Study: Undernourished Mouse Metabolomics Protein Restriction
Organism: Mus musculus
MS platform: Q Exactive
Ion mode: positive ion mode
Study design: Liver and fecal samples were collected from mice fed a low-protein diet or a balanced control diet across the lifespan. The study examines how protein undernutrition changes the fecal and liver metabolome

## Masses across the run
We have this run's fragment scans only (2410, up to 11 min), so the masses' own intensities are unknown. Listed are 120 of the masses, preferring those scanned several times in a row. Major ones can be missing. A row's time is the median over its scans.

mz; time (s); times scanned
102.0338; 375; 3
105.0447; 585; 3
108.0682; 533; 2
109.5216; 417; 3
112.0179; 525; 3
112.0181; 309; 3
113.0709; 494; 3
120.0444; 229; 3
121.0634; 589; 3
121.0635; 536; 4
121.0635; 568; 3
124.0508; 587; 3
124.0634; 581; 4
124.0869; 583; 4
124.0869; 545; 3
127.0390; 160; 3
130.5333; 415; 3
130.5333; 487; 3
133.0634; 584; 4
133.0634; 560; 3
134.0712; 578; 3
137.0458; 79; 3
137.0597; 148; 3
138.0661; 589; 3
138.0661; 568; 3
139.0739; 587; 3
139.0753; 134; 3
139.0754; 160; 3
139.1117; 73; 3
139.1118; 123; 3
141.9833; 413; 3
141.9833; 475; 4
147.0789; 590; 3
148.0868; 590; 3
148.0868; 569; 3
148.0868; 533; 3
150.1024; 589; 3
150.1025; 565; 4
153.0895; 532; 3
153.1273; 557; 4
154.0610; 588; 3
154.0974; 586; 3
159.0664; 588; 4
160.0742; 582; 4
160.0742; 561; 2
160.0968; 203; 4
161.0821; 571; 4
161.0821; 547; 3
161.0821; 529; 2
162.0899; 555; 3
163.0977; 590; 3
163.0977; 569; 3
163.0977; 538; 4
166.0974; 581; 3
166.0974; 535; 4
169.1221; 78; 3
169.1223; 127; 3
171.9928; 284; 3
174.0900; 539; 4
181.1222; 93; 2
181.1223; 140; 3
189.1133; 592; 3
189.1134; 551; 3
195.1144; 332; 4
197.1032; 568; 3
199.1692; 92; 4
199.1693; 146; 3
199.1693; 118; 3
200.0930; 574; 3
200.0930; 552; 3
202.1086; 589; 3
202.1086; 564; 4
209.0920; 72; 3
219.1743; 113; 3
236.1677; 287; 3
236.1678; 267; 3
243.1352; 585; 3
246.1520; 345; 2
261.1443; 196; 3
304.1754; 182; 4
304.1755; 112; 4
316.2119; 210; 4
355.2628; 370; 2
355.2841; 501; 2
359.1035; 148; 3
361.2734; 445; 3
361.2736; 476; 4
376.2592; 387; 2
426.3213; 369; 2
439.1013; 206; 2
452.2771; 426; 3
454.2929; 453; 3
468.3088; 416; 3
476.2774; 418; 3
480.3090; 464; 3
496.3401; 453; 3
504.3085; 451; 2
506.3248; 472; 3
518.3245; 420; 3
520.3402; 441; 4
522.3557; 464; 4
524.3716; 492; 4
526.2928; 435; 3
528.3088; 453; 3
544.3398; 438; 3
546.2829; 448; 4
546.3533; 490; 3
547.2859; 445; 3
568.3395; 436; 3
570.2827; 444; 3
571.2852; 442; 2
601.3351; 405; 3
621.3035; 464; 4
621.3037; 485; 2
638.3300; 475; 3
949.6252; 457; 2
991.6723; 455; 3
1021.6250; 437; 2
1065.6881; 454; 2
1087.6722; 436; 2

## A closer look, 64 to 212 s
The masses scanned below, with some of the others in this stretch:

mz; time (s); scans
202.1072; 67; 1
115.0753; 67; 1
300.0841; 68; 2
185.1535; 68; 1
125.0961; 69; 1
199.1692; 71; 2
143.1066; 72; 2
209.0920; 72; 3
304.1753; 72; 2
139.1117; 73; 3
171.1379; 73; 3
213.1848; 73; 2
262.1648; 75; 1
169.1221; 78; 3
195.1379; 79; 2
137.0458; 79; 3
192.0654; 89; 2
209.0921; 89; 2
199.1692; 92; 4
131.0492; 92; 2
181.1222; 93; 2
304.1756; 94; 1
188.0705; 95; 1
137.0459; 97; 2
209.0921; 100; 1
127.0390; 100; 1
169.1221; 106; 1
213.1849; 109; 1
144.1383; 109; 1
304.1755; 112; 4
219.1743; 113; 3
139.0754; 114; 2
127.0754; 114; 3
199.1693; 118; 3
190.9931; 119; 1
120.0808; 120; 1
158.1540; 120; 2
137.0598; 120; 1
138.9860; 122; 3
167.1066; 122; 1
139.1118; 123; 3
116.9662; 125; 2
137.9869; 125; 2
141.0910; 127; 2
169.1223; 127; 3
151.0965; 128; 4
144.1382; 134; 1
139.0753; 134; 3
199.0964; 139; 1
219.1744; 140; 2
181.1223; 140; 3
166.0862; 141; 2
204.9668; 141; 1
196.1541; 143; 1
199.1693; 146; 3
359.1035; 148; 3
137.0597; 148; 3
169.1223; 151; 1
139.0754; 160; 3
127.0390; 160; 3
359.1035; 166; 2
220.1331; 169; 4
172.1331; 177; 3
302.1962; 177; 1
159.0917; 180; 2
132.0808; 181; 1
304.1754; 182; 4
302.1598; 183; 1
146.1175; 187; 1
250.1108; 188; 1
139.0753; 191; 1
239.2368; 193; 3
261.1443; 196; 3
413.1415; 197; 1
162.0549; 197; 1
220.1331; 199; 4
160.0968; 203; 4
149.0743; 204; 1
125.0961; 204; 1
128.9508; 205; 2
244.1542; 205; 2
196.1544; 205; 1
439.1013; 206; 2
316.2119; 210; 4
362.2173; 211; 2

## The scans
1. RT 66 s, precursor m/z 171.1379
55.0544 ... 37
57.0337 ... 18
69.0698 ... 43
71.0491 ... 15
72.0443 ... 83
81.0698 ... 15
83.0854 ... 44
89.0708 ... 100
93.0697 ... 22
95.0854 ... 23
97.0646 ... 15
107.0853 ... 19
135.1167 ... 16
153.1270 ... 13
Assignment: C10H19O2+; most likely C10H18O2 as [M+H]+. No structure assigned. Estimated probability 0.91.
Peaks: m/z 55.0544 C4H7+ (loss of C6H12O2) | m/z 57.0337 C3H5O+ (loss of C7H14O) | m/z 69.0698 C5H9+ (loss of C5H10O2) | m/z 71.0491 C4H7O+ (loss of C6H12O) | m/z 81.0698 C6H9+ (loss of C4H10O2) | m/z 83.0854 C6H11+ (loss of C4H8O2) | m/z 93.0697 C7H9+ | m/z 95.0854 C7H11+ (loss of C3H8O2) | m/z 97.0646 C6H9O+ (loss of C4H10O) | m/z 107.0853 C8H11+ | m/z 135.1167 C10H15+ (loss of 2 H2O) | m/z 153.1270 C10H17O+ (loss of H2O)

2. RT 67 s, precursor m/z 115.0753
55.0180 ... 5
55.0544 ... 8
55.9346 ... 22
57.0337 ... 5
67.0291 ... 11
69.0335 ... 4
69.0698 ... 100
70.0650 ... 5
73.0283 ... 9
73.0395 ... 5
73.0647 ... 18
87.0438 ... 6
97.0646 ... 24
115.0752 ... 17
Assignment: C6H11O2+; most likely C6H10O2 as [M+H]+. No structure assigned. Estimated probability 0.85.
Candidates for C6H10O2 [M+H]+, with the chance of each: 5-Hexanolide, CC1CCCC(=O)O1: 0.07 | 3-hexenoic acid, CCC=CCC(=O)O: 0.05 | Caprolactone, O=C1CCCCCO1: 0.04 | 4-propan-2-yloxetan-2-one, CC(C)C1CC(=O)O1: 0.03 | 4-ethyl-4-methyloxetan-2-one, CCC1(C)CC(=O)O1: 0.03 | other: 0.78
Peaks: m/z 55.0180 C3H3O+ (loss of C3H8O) | m/z 55.0544 C4H7+ (loss of C2H4O2) | m/z 57.0337 C3H5O+ (loss of C3H6O) | m/z 69.0335 C4H5O+ (loss of C2H6O) | m/z 69.0698 C5H9+ (loss of CH2O2) | m/z 73.0283 C3H5O2+ (loss of C3H6) | m/z 73.0647 C4H9O+ (loss of C2H2O) | m/z 87.0438 C4H7O2+ (loss of C2H4) | m/z 97.0646 C6H9O+ (loss of H2O) | m/z 115.0752 C6H11O2+ (precursor)

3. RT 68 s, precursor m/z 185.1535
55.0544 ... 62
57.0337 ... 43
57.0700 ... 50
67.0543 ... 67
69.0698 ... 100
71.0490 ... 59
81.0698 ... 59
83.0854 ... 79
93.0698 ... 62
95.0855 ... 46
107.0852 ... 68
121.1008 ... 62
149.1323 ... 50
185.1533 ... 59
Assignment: Ion formula C11H21O2+; adduct and structure open. Estimated probability 1.00.
Peaks: m/z 55.0544 C4H7+ (loss of C7H14O2) | m/z 57.0337 C3H5O+ (loss of C8H16O) | m/z 57.0700 C4H9+ (loss of C7H12O2) | m/z 67.0543 C5H7+ (loss of C6H14O2) | m/z 69.0698 C5H9+ (loss of C6H12O2) | m/z 71.0490 C4H7O+ (loss of C7H14O) | m/z 81.0698 C6H9+ (loss of C5H12O2) | m/z 83.0854 C6H11+ (loss of C5H10O2) | m/z 93.0698 C7H9+ | m/z 95.0855 C7H11+ (loss of C4H10O2) | m/z 107.0852 C8H11+ | m/z 121.1008 C9H13+ | m/z 149.1323 C11H17+ (loss of 2 H2O) | m/z 185.1533 C11H21O2+ (precursor)

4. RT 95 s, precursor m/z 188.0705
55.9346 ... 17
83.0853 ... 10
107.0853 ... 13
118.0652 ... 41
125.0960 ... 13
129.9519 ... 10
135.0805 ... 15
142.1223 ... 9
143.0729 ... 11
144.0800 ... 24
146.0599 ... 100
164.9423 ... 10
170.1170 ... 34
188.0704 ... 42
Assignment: Ion formula C11H10NO2+; adduct and structure open. Estimated probability 1.00.
Peaks: m/z 118.0652 C8H8N+ (loss of C3H2O2) | m/z 143.0729 C10H9N+• | m/z 144.0800 C10H10N+ (loss of CO2) | m/z 146.0599 C9H8NO+ (loss of C2H2O) | m/z 188.0704 C11H10NO2+ (precursor)

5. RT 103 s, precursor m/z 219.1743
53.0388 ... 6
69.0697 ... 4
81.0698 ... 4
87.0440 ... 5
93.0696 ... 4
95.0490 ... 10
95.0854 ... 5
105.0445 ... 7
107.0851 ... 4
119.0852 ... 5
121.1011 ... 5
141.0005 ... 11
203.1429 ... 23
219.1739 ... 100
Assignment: Ion formula C15H23O+; adduct and structure open. Estimated probability 1.00.
Candidates, with the chance of each: 3,5-Di-tert-butyl-4-hydroxybenzyl alcohol, CC(C)(C)c1cc(CO)cc(C(C)(C)C)c1O as [M+H-H2O]+: 0.19 | Muurolladie-3-One, CC1=CC2C(CC1=O)C(C)=CCC2C(C)C as [M+H]+: 0.04 | other: 0.77
Peaks: m/z 53.0388 C4H5+ (loss of C11H18O) | m/z 69.0697 C5H9+ (loss of C10H14O) | m/z 81.0698 C6H9+ (loss of C9H14O) | m/z 93.0696 C7H9+ (loss of C8H14O) | m/z 95.0490 C6H7O+ (loss of C9H16) | m/z 95.0854 C7H11+ (loss of C8H12O) | m/z 107.0851 C8H11+ (loss of C7H12O) | m/z 119.0852 C9H11+ (loss of C6H12O) | m/z 121.1011 C9H13+ (loss of C6H10O) | m/z 203.1429 C14H19O+ (loss of CH4) | m/z 219.1739 C15H23O+ (precursor)

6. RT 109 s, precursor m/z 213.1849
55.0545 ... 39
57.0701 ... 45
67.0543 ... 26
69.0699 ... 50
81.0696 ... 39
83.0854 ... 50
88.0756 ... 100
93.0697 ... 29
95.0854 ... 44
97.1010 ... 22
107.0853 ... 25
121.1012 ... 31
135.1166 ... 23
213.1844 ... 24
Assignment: Ion formula C13H25O2+; adduct and structure open. Estimated probability 0.99.
Peaks: m/z 55.0545 C4H7+ (loss of C9H18O2) | m/z 57.0701 C4H9+ (loss of C9H16O2) | m/z 67.0543 C5H7+ (loss of C8H18O2) | m/z 69.0699 C5H9+ (loss of C8H16O2) | m/z 81.0696 C6H9+ (loss of C7H16O2) | m/z 83.0854 C6H11+ (loss of C7H14O2) | m/z 93.0697 C7H9+ | m/z 95.0854 C7H11+ (loss of C6H14O2) | m/z 97.1010 C7H13+ (loss of C6H12O2) | m/z 107.0853 C8H11+ | m/z 135.1166 C10H15+ | m/z 213.1844 C13H25O2+ (precursor)

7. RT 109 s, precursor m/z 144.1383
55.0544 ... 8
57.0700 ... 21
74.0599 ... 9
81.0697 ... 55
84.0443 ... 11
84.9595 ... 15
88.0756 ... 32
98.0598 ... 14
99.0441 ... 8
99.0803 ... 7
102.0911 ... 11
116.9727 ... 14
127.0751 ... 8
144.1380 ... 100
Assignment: C8H18NO+; most likely C8H17NO as [M+H]+. No structure assigned. Estimated probability 0.97.
Candidates for C8H17NO [M+H]+, with the chance of each: Octanamide, CCCCCCCC(N)=O: 0.39 | 6-methylheptanamide, CC(C)CCCCC(N)=O: 0.03 | other: 0.58
Peaks: m/z 55.0544 C4H7+ (loss of C4H11NO) | m/z 57.0700 C4H9+ (loss of C4H9NO) | m/z 74.0599 C3H8NO+ (loss of C5H10) | m/z 81.0697 C6H9+ | m/z 88.0756 C4H10NO+ (loss of C4H8) | m/z 99.0803 C6H11O+ (loss of C2H7N) | m/z 102.0911 C5H12NO+ (loss of C3H6) | m/z 144.1380 C8H18NO+ (precursor)

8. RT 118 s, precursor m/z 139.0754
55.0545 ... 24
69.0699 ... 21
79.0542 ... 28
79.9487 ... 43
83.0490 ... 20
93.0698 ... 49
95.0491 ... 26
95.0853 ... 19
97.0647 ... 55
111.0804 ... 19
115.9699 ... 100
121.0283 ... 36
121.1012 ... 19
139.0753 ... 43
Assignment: Ion formula C8H11O2+; adduct and structure open. Estimated probability 0.99.
Peaks: m/z 55.0545 C4H7+ (loss of C4H4O2) | m/z 69.0699 C5H9+ (loss of C3H2O2) | m/z 79.0542 C6H7+ (loss of C2H4O2) | m/z 83.0490 C5H7O+ (loss of C3H4O) | m/z 93.0698 C7H9+ (loss of CH2O2) | m/z 95.0491 C6H7O+ (loss of C2H4O) | m/z 95.0853 C7H11+ (loss of CO2) | m/z 97.0647 C6H9O+ (loss of C2H2O) | m/z 111.0804 C7H11O+ (loss of CO) | m/z 139.0753 C8H11O2+ (precursor)

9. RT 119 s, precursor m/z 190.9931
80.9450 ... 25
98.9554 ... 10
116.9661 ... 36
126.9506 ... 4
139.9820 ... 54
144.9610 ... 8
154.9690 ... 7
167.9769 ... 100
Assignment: Likely inorganic or metal-containing ion. Estimated probability 0.80.

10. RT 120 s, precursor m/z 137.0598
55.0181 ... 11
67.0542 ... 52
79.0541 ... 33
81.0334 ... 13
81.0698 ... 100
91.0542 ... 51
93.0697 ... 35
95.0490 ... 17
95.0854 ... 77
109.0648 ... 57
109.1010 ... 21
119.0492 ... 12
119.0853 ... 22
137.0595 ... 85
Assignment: C8H9O2+; most likely C8H8O2 as [M+H]+. No structure assigned. Estimated probability 0.80.
Candidates for C8H8O2 [M+H]+, with the chance of each: Phenylacetic acid, O=C(O)Cc1ccccc1: 0.10 | 4-Hydroxyphenylacetaldehyde, O=CCc1ccc(O)cc1: 0.04 | other: 0.86
Peaks: m/z 55.0181 C3H3O+ (loss of C5H6O) | m/z 67.0542 C5H7+ (loss of C3H2O2) | m/z 79.0541 C6H7+ (loss of C2H2O2) | m/z 81.0334 C5H5O+ (loss of C3H4O) | m/z 81.0698 C6H9+ (loss of C2O2) | m/z 91.0542 C7H7+ (loss of CH2O2) | m/z 93.0697 C7H9+ (loss of CO2) | m/z 95.0490 C6H7O+ (loss of C2H2O) | m/z 109.0648 C7H9O+ (loss of CO) | m/z 119.0492 C8H7O+ (loss of H2O) | m/z 137.0595 C8H9O2+ (precursor)

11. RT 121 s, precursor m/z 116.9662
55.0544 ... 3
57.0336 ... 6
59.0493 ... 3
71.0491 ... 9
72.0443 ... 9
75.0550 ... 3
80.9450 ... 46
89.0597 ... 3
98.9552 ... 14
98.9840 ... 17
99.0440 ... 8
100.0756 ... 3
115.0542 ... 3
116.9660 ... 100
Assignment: Likely inorganic or metal-containing ion. This scan alone may not settle the call. Estimated probability 0.78.

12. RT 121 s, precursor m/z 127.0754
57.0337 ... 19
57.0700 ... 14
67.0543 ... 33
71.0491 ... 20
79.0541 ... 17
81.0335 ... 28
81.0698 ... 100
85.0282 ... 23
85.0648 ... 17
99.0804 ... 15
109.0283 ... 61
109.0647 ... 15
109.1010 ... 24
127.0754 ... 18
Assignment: C7H11O2+; most likely C7H10O2 as [M+H]+. No structure assigned. Estimated probability 0.85.
Peaks: m/z 57.0337 C3H5O+ (loss of C4H6O) | m/z 57.0700 C4H9+ (loss of C3H2O2) | m/z 67.0543 C5H7+ (loss of C2H4O2) | m/z 71.0491 C4H7O+ (loss of C3H4O) | m/z 79.0541 C6H7+ (loss of CH4O2) | m/z 81.0335 C5H5O+ (loss of C2H6O) | m/z 81.0698 C6H9+ (loss of CH2O2) | m/z 85.0282 C4H5O2+ (loss of C3H6) | m/z 85.0648 C5H9O+ (loss of C2H2O) | m/z 99.0804 C6H11O+ (loss of CO) | m/z 109.0647 C7H9O+ (loss of H2O) | m/z 127.0754 C7H11O2+ (precursor)

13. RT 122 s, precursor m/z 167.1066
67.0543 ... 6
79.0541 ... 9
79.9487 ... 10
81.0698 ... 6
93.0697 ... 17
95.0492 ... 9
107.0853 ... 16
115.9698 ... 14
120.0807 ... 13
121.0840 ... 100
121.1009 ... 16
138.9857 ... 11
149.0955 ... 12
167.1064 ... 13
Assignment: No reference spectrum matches. No confident formula. Mass differences fit H2O to 149.0955, CH2O2 to 121.1009, C2H4O2 to 107.0853. Fragments with one fitting formula: 149.0955 C10H13O+, 121.1009 C9H13+, 120.0807 C8H10N+, 107.0853 C8H11+, 95.0492 C6H7O+, 93.0697 C7H9+, 81.0698 C6H9+, 79.0541 C6H7+, 67.0543 C5H7+.

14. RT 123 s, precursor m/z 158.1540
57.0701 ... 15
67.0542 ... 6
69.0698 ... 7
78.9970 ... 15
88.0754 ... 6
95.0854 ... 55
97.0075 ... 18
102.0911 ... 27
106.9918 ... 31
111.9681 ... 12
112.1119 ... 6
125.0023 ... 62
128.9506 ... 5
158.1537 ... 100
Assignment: C9H20NO+; most likely C9H19NO as [M+H]+. No structure assigned.

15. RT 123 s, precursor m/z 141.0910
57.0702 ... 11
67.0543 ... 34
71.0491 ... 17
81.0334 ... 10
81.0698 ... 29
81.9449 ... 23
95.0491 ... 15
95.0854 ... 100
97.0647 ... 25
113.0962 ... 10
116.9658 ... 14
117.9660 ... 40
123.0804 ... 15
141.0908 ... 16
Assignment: C8H13O2+; most likely C8H12O2 as [M+H]+. No structure assigned. Estimated probability 0.75.
Candidates for C8H14O3 [M+H-H2O]+, with the chance of each: 2-Oxooctanoic acid, CCCCCCC(=O)C(=O)O: 0.10 | 4-keto-n-caprylic acid, CCCCC(=O)CCC(=O)O: 0.04 | other: 0.86
Peaks: m/z 57.0702 C4H9+ (loss of C4H4O2) | m/z 67.0543 C5H7+ (loss of C3H6O2) | m/z 71.0491 C4H7O+ (loss of C4H6O) | m/z 81.0334 C5H5O+ (loss of C3H8O) | m/z 81.0698 C6H9+ (loss of C2H4O2) | m/z 95.0491 C6H7O+ (loss of C2H6O) | m/z 95.0854 C7H11+ (loss of CH2O2) | m/z 97.0647 C6H9O+ (loss of C2H4O) | m/z 113.0962 C7H13O+ (loss of CO) | m/z 123.0804 C8H11O+ (loss of H2O) | m/z 141.0908 C8H13O2+ (precursor)

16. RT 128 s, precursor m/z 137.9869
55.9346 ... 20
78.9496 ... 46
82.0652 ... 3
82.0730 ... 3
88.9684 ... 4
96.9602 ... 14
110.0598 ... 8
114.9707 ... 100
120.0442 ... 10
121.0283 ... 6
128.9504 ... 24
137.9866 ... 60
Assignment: Likely iron adduct ion: FeC4H6N2+. Estimated probability 0.97.

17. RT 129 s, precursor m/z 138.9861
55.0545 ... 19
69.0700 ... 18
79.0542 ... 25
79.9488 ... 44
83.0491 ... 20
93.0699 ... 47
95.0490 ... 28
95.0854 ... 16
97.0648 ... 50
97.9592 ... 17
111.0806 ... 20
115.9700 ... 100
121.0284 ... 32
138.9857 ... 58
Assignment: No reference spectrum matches. No confident formula.

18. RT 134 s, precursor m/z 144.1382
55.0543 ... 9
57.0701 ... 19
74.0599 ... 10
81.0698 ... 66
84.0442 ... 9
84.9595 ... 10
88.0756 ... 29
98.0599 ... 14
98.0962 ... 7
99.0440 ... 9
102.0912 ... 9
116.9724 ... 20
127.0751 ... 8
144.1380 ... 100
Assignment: C8H18NO+; most likely C8H17NO as [M+H]+. No structure assigned. Estimated probability 0.97.
Candidates for C8H17NO [M+H]+, with the chance of each: Octanamide, CCCCCCCC(N)=O: 0.39 | 6-methylheptanamide, CC(C)CCCCC(N)=O: 0.03 | other: 0.58
Peaks: m/z 55.0543 C4H7+ (loss of C4H11NO) | m/z 57.0701 C4H9+ (loss of C4H9NO) | m/z 74.0599 C3H8NO+ (loss of C5H10) | m/z 81.0698 C6H9+ | m/z 88.0756 C4H10NO+ (loss of C4H8) | m/z 98.0962 C6H12N+ (loss of C2H6O) | m/z 102.0912 C5H12NO+ (loss of C3H6) | m/z 144.1380 C8H18NO+ (precursor)

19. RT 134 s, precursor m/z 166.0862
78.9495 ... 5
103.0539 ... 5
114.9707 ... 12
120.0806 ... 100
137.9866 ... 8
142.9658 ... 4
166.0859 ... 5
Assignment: Ion formula C9H12NO2+; adduct and structure open. Estimated probability 1.00. Likely class: Carboxylic acids and derivatives.
Peaks: m/z 103.0539 C8H7+ (loss of CH5NO2) | m/z 120.0806 C8H10N+ (loss of CH2O2) | m/z 166.0859 C9H12NO2+ (precursor)

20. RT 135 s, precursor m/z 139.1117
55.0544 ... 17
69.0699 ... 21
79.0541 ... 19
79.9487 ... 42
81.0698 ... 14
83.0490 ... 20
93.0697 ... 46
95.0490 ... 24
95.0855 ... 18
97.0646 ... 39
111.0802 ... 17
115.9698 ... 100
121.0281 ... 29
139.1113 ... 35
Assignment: Ion formula C9H15O+; adduct and structure open. Estimated probability 1.00.
Peaks: m/z 55.0544 C4H7+ (loss of C5H8O) | m/z 69.0699 C5H9+ (loss of C4H6O) | m/z 79.0541 C6H7+ (loss of C3H8O) | m/z 81.0698 C6H9+ (loss of C3H6O) | m/z 83.0490 C5H7O+ (loss of C4H8) | m/z 93.0697 C7H9+ (loss of C2H6O) | m/z 95.0490 C6H7O+ (loss of C3H8) | m/z 95.0855 C7H11+ (loss of C2H4O) | m/z 97.0646 C6H9O+ (loss of C3H6) | m/z 111.0802 C7H11O+ (loss of C2H4) | m/z 139.1113 C9H15O+ (precursor)

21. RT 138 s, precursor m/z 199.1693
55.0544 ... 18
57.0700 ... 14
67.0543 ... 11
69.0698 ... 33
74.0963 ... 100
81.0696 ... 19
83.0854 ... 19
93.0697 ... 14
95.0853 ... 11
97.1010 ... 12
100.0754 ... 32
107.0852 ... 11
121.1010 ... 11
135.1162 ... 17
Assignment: C12H23O2+; most likely C12H22O2 as [M+H]+. No structure assigned. Estimated probability 0.72.
Peaks: m/z 55.0544 C4H7+ (loss of C8H16O2) | m/z 57.0700 C4H9+ (loss of C8H14O2) | m/z 67.0543 C5H7+ (loss of C7H16O2) | m/z 69.0698 C5H9+ (loss of C7H14O2) | m/z 81.0696 C6H9+ (loss of C6H14O2) | m/z 83.0854 C6H11+ (loss of C6H12O2) | m/z 93.0697 C7H9+ | m/z 95.0853 C7H11+ (loss of C5H12O2) | m/z 97.1010 C7H13+ (loss of C5H10O2) | m/z 107.0852 C8H11+ | m/z 121.1010 C9H13+ | m/z 135.1162 C10H15+

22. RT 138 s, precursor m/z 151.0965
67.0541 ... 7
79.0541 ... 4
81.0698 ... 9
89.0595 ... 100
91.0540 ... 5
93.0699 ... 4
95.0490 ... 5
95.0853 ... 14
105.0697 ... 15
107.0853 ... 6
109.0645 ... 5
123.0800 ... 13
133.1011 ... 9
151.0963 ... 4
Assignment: Likely Triethylene glycol, OCCOCCOCCO (C6H14O4, [M+H]+). Estimated probability 0.79. Likely class: Organooxygen compounds.
Candidates for C6H14O4 [M+H]+, with the chance of each: Triethylene glycol, OCCOCCOCCO: 0.79 | other: 0.21
Peaks: m/z 67.0541 C5H7+ | m/z 79.0541 C6H7+ | m/z 89.0595 C4H9O2+ from *CCOCCO | m/z 151.0963 C6H15O4+ (precursor)

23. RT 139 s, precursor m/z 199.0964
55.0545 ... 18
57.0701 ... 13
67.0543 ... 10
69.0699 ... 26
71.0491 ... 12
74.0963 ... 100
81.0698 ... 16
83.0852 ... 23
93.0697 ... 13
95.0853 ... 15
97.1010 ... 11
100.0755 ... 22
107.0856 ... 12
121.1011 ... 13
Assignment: C10H15O4+; most likely C10H14O4 as [M+H]+. No structure assigned. Estimated probability 0.88.
Peaks: m/z 55.0545 C4H7+ (loss of C6H8O4) | m/z 57.0701 C4H9+ (loss of C6H6O4) | m/z 67.0543 C5H7+ (loss of C5H8O4) | m/z 69.0699 C5H9+ (loss of C5H6O4) | m/z 71.0491 C4H7O+ (loss of C6H8O3) | m/z 81.0698 C6H9+ (loss of C4H6O4) | m/z 83.0852 C6H11+ (loss of C4H4O4) | m/z 93.0697 C7H9+ (loss of C3H6O4) | m/z 95.0853 C7H11+ (loss of C3H4O4) | m/z 97.1010 C7H13+ (loss of C3H2O4) | m/z 107.0856 C8H11+ (loss of C2H4O4) | m/z 121.1011 C9H13+ (loss of CH2O4)

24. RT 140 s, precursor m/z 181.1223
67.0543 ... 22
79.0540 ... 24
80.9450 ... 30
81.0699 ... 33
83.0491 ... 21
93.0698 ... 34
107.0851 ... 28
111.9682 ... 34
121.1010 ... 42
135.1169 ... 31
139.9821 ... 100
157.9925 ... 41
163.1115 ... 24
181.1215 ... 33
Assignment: Ion formula C11H17O2+; adduct and structure open. Estimated probability 1.00.
Peaks: m/z 67.0543 C5H7+ (loss of C6H10O2) | m/z 79.0540 C6H7+ (loss of C5H10O2) | m/z 81.0699 C6H9+ (loss of C5H8O2) | m/z 83.0491 C5H7O+ (loss of C6H10O) | m/z 93.0698 C7H9+ (loss of C4H8O2) | m/z 107.0851 C8H11+ (loss of C3H6O2) | m/z 121.1010 C9H13+ (loss of C2H4O2) | m/z 135.1169 C10H15+ (loss of CH2O2) | m/z 163.1115 C11H15O+ (loss of H2O) | m/z 181.1215 C11H17O2+ (precursor)

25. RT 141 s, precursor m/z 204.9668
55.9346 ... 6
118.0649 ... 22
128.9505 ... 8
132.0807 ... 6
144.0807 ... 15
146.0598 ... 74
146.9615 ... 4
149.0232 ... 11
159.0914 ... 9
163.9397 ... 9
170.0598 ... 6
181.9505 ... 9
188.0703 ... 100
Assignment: Likely inorganic or metal-containing ion. This scan alone may not settle the call. Estimated probability 0.78.

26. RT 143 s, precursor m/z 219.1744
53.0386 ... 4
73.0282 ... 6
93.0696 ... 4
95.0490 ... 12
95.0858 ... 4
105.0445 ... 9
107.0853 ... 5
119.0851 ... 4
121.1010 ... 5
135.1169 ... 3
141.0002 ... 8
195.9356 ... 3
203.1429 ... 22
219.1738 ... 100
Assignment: Ion formula C15H23O+; adduct and structure open. Estimated probability 1.00.
Candidates, with the chance of each: 3,5-Di-tert-butyl-4-hydroxybenzyl alcohol, CC(C)(C)c1cc(CO)cc(C(C)(C)C)c1O as [M+H-H2O]+: 0.19 | Muurolladie-3-One, CC1=CC2C(CC1=O)C(C)=CCC2C(C)C as [M+H]+: 0.04 | other: 0.77
Peaks: m/z 53.0386 C4H5+ (loss of C11H18O) | m/z 93.0696 C7H9+ (loss of C8H14O) | m/z 95.0490 C6H7O+ (loss of C9H16) | m/z 95.0858 C7H11+ (loss of C8H12O) | m/z 107.0853 C8H11+ (loss of C7H12O) | m/z 119.0851 C9H11+ (loss of C6H12O) | m/z 121.1010 C9H13+ (loss of C6H10O) | m/z 135.1169 C10H15+ (loss of C5H8O) | m/z 203.1429 C14H19O+ (loss of CH4) | m/z 219.1738 C15H23O+ (precursor)

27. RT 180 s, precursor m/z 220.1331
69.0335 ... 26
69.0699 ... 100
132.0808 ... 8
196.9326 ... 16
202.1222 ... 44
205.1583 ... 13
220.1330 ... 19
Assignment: Ion formula C13H18NO2+; adduct and structure open. Estimated probability 0.90.
Peaks: m/z 69.0335 C4H5O+ (loss of C9H13NO) | m/z 69.0699 C5H9+ (loss of C8H9NO2) | m/z 132.0808 C9H10N+ (loss of C4H8O2) | m/z 202.1222 C13H16NO+ (loss of H2O) | m/z 220.1330 C13H18NO2+ (precursor)

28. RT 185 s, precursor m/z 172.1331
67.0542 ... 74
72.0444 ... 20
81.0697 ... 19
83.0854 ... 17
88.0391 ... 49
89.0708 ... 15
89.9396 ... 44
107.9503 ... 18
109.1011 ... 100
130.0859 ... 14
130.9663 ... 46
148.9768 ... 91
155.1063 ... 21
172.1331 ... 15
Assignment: Ion formula C9H18NO2+; adduct and structure open. Estimated probability 0.92.
Peaks: m/z 67.0542 C5H7+ (loss of C4H11NO2) | m/z 81.0697 C6H9+ (loss of C3H9NO2) | m/z 83.0854 C6H11+ (loss of C3H7NO2) | m/z 109.1011 C8H13+ (loss of CH5NO2) | m/z 155.1063 C9H15O2+ (loss of NH3) | m/z 172.1331 C9H18NO2+ (precursor)

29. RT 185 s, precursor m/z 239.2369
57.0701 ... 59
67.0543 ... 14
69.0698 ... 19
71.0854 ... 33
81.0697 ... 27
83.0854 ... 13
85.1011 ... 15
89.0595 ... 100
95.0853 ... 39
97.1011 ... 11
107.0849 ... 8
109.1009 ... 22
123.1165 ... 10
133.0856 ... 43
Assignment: Ion formula C16H31O+; adduct and structure open. Estimated probability 1.00. Likely class: Fatty Acyls.
Peaks: m/z 57.0701 C4H9+ (loss of C12H22O) | m/z 67.0543 C5H7+ (loss of C11H24O) | m/z 69.0698 C5H9+ (loss of C11H22O) | m/z 71.0854 C5H11+ (loss of C11H20O) | m/z 81.0697 C6H9+ (loss of C10H22O) | m/z 83.0854 C6H11+ (loss of C10H20O) | m/z 85.1011 C6H13+ (loss of C10H18O) | m/z 95.0853 C7H11+ (loss of C9H20O) | m/z 97.1011 C7H13+ (loss of C9H18O) | m/z 107.0849 C8H11+ | m/z 109.1009 C8H13+ (loss of C8H18O) | m/z 123.1165 C9H15+ (loss of C7H16O)

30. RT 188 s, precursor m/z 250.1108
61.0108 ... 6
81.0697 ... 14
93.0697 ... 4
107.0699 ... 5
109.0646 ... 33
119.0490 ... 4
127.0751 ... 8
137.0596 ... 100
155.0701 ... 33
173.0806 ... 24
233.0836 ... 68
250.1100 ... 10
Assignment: C10H20NO4S+; most likely C10H16O4S as [M+NH4]+. No structure assigned. Estimated probability 0.92.
Peaks: m/z 61.0108 C2H5S+ (loss of C8H15NO4) | m/z 81.0697 C6H9+ (loss of C4H11NO4S) | m/z 107.0699 C4H11O3+ (loss of C6H9NOS) | m/z 109.0646 C7H9O+ | m/z 127.0751 C7H11O2+ (loss of C3H9NO2S) | m/z 137.0596 C8H9O2+ | m/z 155.0701 C8H11O3+ | m/z 173.0806 C8H13O4+ (loss of C2H7NS) | m/z 233.0836 C10H17O4S+ (loss of NH3) | m/z 250.1100 C10H20NO4S+ (precursor)

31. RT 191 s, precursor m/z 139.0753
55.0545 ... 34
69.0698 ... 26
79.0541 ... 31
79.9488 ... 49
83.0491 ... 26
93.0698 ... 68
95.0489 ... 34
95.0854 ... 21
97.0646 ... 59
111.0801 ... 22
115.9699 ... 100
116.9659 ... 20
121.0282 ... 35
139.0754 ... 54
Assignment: Ion formula C8H11O2+; adduct and structure open. Estimated probability 0.99.
Peaks: m/z 55.0545 C4H7+ (loss of C4H4O2) | m/z 69.0698 C5H9+ (loss of C3H2O2) | m/z 79.0541 C6H7+ (loss of C2H4O2) | m/z 83.0491 C5H7O+ (loss of C3H4O) | m/z 93.0698 C7H9+ (loss of CH2O2) | m/z 95.0489 C6H7O+ (loss of C2H4O) | m/z 95.0854 C7H11+ (loss of CO2) | m/z 97.0646 C6H9O+ (loss of C2H2O) | m/z 111.0801 C7H11O+ (loss of CO) | m/z 139.0754 C8H11O2+ (precursor)

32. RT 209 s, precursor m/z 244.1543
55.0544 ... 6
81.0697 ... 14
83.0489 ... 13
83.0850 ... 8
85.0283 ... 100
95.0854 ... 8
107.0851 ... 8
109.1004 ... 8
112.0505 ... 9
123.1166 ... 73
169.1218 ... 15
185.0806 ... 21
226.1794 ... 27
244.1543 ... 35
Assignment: Ion formula probably C12H22NO4+. Estimated probability 0.89.
Peaks: m/z 55.0544 C4H7+ (loss of C8H15NO4) | m/z 81.0697 C6H9+ (loss of C6H13NO4) | m/z 83.0489 C5H7O+ (loss of C7H15NO3) | m/z 83.0850 C6H11+ (loss of C6H11NO4) | m/z 85.0283 C4H5O2+ (loss of C8H17NO2) | m/z 95.0854 C7H11+ (loss of C5H11NO4) | m/z 107.0851 C8H11+ (loss of C4H11NO4) | m/z 109.1004 C8H13+ (loss of C4H9NO4) | m/z 123.1166 C9H15+ (loss of C3H7NO4) | m/z 169.1218 C10H17O2+ (loss of C2H5NO2) | m/z 185.0806 C9H13O4+ (loss of C3H9N) | m/z 244.1543 C12H22NO4+ (precursor)

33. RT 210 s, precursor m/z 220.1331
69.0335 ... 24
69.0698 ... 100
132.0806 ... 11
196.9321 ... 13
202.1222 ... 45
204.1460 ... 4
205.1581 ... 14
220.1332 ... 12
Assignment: Ion formula C13H18NO2+; adduct and structure open. Estimated probability 0.90.
Peaks: m/z 69.0335 C4H5O+ (loss of C9H13NO) | m/z 69.0698 C5H9+ (loss of C8H9NO2) | m/z 132.0806 C9H10N+ (loss of C4H8O2) | m/z 202.1222 C13H16NO+ (loss of H2O) | m/z 220.1332 C13H18NO2+ (precursor)

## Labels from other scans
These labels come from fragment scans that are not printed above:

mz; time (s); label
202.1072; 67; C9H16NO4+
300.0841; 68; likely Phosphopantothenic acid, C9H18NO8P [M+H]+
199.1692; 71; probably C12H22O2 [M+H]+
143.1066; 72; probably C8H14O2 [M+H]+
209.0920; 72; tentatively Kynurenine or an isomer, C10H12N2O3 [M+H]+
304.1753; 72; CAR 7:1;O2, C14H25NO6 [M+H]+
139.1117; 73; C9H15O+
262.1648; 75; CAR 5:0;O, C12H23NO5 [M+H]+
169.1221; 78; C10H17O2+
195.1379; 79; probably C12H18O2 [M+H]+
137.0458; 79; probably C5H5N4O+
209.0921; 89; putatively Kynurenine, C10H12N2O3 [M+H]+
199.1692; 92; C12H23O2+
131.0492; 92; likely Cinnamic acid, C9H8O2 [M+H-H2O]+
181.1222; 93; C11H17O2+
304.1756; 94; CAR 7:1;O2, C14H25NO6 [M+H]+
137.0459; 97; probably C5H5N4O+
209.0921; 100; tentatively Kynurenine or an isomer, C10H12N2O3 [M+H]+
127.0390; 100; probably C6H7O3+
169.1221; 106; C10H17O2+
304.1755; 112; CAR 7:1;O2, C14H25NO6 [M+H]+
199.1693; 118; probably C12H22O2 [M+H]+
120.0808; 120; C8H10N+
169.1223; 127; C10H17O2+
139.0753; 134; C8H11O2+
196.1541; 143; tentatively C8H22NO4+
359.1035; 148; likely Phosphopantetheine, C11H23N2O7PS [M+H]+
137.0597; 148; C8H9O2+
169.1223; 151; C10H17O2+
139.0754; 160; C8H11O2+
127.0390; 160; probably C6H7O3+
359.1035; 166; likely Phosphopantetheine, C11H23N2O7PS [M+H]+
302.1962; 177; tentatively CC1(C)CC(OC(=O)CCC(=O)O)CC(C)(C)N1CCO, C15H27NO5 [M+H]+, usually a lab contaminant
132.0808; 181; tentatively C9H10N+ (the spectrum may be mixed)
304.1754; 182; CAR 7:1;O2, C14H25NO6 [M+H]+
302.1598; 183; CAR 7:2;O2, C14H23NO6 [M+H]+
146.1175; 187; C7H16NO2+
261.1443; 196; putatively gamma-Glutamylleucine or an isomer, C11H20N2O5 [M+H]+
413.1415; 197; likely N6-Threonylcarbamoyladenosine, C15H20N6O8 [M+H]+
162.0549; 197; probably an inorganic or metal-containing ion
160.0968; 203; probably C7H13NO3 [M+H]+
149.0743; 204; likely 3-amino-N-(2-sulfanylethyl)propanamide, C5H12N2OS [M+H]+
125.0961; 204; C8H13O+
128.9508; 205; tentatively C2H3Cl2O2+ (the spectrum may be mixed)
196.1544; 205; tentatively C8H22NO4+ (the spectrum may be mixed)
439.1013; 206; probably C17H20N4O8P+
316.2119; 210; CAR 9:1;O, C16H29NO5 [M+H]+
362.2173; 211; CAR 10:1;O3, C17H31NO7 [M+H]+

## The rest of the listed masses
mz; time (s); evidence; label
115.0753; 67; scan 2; probably C6H10O2 [M+H]+
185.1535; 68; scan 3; C11H21O2+
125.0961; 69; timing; probably [M+H-H2O]+ of the molecule that gives 143.1066 (C8H14O2)
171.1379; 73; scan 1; probably C10H18O2 [M+H]+
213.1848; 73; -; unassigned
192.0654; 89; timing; probably [M+H-NH3]+ of the molecule that gives 209.0921 (putatively Kynurenine)
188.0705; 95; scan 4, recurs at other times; C11H10NO2+ (perhaps background, or a peak's tail)
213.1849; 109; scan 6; C13H25O2+
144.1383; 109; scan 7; probably C8H17NO [M+H]+
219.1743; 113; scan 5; C15H23O+
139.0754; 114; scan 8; C8H11O2+
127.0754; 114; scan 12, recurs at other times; probably C7H10O2 [M+H]+ (perhaps background, or a peak's tail)
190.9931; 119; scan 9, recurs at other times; probably an inorganic or metal-containing ion (perhaps background, or a peak's tail)
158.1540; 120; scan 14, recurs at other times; probably C9H19NO [M+H]+ (perhaps background, or a peak's tail)
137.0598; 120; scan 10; probably C8H8O2 [M+H]+
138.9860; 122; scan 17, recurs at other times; unassigned (perhaps background, or a peak's tail)
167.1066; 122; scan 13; unassigned
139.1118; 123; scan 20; C9H15O+
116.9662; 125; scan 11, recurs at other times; probably an inorganic or metal-containing ion (perhaps background, or a peak's tail)
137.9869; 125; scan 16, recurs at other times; probably an iron adduct ion (perhaps background, or a peak's tail)
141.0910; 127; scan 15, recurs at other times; probably C8H12O2 [M+H]+ (perhaps background, or a peak's tail)
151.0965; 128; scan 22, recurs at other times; likely Triethylene glycol, C6H14O4 [M+H]+, usually a lab contaminant (perhaps background, or a peak's tail)
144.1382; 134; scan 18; probably C8H17NO [M+H]+
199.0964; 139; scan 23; probably C10H14O4 [M+H]+
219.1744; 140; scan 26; C15H23O+
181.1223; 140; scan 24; C11H17O2+
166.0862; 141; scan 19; C9H12NO2+
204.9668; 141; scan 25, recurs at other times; probably an inorganic or metal-containing ion (perhaps background, or a peak's tail)
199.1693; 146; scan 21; probably C12H22O2 [M+H]+
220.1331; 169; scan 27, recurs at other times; C13H18NO2+ (perhaps background, or a peak's tail)
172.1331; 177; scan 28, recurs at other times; C9H18NO2+ (perhaps background, or a peak's tail)
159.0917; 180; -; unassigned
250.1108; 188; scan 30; probably C10H16O4S [M+NH4]+
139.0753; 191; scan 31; C8H11O2+
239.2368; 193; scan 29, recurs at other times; C16H31O+ (perhaps background, or a peak's tail)
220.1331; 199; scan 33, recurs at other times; C13H18NO2+ (perhaps background, or a peak's tail)
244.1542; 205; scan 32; tentatively C12H22NO4+

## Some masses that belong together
- At 72 s, 2 masses probably come from one molecule, C8H14O2: 143.1066 [M+H]+ and 125.0961 [M+H-H2O]+.
- At 89 s, 2 masses probably come from one molecule, putatively Kynurenine (C10H12N2O3): 209.0921 [M+H]+ and 192.0654 [M+H-NH3]+.